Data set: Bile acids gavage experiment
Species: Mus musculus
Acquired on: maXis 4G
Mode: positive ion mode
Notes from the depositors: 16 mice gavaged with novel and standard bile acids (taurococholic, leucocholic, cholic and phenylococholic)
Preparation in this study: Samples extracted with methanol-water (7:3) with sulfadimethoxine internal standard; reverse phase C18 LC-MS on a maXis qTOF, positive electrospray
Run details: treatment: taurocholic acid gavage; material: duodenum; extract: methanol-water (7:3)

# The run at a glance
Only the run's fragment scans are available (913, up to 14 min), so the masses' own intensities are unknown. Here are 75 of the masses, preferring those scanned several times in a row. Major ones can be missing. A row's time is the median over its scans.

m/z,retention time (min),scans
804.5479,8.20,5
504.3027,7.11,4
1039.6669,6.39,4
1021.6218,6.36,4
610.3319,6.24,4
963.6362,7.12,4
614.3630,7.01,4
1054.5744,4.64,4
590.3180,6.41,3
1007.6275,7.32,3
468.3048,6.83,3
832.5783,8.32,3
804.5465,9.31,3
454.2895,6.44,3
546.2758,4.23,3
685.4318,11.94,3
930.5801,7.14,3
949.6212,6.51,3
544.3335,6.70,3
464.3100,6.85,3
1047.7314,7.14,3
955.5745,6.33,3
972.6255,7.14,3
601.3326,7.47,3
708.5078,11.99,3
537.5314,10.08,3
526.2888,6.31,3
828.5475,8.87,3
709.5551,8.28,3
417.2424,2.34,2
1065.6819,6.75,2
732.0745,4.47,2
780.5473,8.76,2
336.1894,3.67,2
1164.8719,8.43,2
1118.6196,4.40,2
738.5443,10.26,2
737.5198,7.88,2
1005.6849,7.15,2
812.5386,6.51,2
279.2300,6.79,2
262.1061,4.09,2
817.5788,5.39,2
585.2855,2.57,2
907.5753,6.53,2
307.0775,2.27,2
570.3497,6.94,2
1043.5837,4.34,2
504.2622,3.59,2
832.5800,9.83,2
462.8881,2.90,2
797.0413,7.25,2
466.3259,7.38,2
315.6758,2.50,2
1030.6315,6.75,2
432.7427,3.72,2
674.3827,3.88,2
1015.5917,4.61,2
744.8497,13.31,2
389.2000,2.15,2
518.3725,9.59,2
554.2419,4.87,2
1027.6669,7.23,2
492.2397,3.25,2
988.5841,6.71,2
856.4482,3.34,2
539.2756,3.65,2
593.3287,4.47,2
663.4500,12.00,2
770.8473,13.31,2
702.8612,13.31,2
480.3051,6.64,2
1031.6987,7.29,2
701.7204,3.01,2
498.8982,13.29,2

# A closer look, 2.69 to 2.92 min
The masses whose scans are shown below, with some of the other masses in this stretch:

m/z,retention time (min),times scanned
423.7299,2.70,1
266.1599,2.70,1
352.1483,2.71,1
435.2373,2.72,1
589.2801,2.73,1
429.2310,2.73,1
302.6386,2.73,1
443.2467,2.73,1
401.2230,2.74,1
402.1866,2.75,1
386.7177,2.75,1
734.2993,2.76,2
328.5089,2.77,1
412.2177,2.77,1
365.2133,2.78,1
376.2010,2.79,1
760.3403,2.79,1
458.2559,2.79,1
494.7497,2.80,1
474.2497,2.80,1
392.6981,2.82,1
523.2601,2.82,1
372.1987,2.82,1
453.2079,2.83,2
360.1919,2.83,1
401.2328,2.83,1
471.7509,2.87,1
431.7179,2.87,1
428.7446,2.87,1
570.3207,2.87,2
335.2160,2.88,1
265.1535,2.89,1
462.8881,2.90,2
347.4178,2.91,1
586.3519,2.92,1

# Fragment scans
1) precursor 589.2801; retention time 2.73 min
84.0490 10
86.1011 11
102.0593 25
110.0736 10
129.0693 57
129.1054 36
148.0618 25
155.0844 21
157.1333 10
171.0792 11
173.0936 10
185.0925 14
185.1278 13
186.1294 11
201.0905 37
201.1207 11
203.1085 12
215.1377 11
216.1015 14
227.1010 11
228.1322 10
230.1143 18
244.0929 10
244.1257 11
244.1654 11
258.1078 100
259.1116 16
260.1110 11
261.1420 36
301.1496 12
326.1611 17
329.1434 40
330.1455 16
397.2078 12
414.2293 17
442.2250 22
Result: Fragments: 329.1434 C8H21N6O8+, 230.1143 C9H16N3O4+. Likely formula C24H40N6O11 ([M+H]+, ion C24H41N6O11+). Confidence 0.91.

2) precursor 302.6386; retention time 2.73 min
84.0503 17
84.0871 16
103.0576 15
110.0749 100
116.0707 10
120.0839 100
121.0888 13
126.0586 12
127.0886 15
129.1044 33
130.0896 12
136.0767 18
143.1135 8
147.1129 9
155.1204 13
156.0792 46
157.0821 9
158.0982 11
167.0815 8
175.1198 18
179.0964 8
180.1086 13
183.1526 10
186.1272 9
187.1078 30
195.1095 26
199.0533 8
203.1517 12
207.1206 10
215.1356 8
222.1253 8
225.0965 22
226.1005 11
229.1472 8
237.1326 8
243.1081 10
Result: No confident formula. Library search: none.

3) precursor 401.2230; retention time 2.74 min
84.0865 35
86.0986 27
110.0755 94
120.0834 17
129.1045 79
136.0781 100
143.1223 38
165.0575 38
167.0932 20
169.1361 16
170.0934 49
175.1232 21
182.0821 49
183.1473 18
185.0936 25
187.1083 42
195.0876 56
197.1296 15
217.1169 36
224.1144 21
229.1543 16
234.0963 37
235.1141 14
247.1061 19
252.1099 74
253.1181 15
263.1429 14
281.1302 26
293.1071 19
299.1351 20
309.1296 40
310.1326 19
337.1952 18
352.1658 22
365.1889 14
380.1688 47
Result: No confident formula. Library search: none.

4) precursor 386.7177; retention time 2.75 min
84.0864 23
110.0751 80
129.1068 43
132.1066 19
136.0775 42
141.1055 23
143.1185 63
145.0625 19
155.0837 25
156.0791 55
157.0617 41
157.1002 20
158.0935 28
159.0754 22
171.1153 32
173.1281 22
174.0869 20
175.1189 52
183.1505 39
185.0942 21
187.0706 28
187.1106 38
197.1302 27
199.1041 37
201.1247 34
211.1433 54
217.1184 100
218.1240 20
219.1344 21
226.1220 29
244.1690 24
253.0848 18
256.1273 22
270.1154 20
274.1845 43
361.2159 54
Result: By mass alone: 157.0617 C6H9N2O3+, 143.1185 C7H15N2O+. No confident formula. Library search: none.

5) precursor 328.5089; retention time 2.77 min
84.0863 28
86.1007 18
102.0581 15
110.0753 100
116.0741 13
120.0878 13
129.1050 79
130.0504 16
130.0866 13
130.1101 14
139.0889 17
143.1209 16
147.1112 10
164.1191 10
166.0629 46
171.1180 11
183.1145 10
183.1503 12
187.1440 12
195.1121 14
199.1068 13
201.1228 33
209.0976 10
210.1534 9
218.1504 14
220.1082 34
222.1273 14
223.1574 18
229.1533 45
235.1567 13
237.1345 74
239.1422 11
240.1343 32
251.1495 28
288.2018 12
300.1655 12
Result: No confident formula. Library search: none.

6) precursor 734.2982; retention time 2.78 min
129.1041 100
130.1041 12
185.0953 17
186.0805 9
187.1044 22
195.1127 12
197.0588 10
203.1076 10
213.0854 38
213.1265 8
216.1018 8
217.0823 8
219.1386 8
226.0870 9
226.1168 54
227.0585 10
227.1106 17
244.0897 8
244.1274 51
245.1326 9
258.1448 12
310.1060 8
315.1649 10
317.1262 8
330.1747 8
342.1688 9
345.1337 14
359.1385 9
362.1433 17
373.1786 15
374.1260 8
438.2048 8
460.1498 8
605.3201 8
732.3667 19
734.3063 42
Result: Likely formula C29H47N7O13S ([M+H]+, ion C29H48N7O13S+). This scan alone may not settle the call. Confidence 0.88.

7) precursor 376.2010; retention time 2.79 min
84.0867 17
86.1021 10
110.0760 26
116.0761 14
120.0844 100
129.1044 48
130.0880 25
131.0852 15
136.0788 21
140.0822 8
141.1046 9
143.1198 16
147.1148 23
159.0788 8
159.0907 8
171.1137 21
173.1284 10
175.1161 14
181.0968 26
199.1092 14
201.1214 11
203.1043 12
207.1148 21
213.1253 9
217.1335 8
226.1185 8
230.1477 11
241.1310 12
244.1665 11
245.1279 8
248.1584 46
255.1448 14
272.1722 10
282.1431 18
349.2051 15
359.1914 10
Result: Mass differences fit C6H10O4 to 230.1477. By mass alone: 171.1137 C8H15N2O2+, 140.0822 C6H10N3O+. No confident formula. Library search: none.

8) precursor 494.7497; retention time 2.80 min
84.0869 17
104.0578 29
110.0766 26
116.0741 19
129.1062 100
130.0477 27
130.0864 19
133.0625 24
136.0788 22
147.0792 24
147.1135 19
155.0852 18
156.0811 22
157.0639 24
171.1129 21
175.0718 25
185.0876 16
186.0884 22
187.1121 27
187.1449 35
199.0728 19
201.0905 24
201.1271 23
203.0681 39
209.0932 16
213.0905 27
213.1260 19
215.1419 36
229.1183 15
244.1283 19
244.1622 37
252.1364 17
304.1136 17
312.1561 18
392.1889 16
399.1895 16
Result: By mass alone: 156.0811 C11H10N+, 147.1135 C6H15N2O2+. No confident formula. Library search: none.

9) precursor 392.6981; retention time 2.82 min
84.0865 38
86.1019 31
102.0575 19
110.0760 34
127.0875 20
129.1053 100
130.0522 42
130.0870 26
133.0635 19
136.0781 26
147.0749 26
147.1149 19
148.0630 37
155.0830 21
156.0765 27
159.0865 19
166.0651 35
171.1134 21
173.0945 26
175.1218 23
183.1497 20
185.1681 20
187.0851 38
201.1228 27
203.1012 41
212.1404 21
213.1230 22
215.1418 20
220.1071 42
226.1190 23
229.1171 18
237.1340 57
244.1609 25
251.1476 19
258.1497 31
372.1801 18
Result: By mass alone: 171.1134 C8H15N2O2+, 130.0870 C6H12NO2+, 127.0875 C6H11N2O+. No confident formula. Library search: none.

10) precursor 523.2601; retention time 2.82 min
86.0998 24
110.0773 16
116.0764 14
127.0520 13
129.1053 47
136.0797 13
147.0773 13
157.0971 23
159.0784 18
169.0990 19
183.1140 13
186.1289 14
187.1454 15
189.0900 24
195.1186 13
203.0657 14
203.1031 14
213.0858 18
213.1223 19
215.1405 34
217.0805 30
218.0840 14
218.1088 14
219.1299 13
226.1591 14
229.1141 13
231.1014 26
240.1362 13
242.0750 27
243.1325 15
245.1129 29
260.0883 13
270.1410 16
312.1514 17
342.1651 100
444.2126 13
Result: By mass alone: 147.0773 C5H11N2O3+. No confident formula. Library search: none.

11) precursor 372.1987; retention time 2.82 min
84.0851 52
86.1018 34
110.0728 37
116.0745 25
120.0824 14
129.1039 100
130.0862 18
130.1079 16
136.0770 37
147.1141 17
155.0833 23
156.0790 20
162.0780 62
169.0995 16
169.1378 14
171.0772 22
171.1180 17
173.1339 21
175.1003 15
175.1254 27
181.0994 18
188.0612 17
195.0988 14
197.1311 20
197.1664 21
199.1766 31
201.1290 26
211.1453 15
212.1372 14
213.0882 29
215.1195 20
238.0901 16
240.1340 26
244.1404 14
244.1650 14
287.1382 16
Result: By mass alone: 173.1339 C13H17+, 171.1180 C13H15+, 171.0772 C7H11N2O3+, 162.0780 C7H8N5+. No confident formula. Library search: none.

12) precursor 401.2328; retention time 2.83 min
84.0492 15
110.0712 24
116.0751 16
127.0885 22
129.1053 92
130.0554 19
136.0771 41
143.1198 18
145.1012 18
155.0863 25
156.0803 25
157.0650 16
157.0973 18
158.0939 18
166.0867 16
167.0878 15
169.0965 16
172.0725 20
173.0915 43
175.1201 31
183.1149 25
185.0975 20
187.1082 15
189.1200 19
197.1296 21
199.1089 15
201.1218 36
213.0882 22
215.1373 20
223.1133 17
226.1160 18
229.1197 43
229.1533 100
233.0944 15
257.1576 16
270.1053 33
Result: By mass alone: 155.0863 C12H11+, 145.1012 C11H13+, 110.0712 C5H8N3+. Commonly read as 110.0712 (histidine immonium), though other structures fit. No confident formula. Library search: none.

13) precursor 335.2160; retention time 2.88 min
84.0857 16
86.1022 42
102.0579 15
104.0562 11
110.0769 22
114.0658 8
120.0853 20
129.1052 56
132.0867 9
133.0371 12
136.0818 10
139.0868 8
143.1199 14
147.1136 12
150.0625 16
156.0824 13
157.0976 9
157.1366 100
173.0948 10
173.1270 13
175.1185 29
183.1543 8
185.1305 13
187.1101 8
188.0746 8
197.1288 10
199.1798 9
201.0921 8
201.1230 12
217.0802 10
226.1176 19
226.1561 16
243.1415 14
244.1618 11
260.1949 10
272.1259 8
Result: No confident formula. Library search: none.

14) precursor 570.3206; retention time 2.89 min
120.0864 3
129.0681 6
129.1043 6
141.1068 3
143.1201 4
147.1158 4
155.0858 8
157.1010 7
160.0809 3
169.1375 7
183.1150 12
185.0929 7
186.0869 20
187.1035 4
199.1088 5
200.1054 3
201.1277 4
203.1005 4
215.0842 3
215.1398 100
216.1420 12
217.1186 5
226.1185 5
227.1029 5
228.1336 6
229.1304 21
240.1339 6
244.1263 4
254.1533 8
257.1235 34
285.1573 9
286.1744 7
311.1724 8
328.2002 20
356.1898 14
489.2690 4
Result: Assigned product ions: 257.1235 C9H21O8+, 229.1304 C9H17N4O3+, 215.1398 C10H19N2O3+. Likely formula C25H43N7O8 ([M+H]+, ion C25H44N7O8+). Confidence 0.72.

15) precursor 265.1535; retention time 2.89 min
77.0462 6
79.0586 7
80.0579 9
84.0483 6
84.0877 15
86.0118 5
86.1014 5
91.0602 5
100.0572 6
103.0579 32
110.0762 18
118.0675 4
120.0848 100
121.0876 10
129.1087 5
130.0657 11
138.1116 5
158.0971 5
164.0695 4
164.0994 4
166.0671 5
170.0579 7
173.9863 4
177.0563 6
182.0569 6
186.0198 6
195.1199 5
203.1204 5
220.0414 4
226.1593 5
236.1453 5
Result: Peaks explained: 177.0563 C10H9O3+, 158.0971 C11H12N+, 130.0657 C9H8N+. Likely formula C14H20N2O3 ([M+H]+, ion C14H21N2O3+). Much of the strong signal is not assigned to this ion.

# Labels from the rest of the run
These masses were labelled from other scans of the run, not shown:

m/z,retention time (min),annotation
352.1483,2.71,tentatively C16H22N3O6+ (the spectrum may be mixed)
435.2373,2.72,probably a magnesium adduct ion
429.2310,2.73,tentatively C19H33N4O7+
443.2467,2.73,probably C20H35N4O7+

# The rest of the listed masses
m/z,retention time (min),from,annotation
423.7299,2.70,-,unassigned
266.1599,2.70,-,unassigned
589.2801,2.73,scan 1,probably C24H40N6O11 [M+H]+
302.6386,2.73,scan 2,unassigned
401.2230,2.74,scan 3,unassigned
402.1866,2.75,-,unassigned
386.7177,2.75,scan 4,unassigned
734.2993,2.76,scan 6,probably C29H47N7O13S [M+H]+
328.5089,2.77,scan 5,unassigned
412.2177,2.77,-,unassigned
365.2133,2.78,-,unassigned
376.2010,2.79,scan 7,unassigned
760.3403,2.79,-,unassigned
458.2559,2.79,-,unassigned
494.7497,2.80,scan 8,unassigned
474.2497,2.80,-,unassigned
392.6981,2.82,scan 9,unassigned
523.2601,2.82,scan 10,unassigned
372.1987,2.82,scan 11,unassigned
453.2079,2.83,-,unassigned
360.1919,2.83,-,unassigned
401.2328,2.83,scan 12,unassigned
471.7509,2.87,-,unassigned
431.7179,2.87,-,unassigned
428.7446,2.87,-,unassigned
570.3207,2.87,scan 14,probably C25H43N7O8 [M+H]+
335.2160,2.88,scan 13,unassigned
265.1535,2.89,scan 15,probably C14H20N2O3 [M+H]+ (the spectrum may be mixed)
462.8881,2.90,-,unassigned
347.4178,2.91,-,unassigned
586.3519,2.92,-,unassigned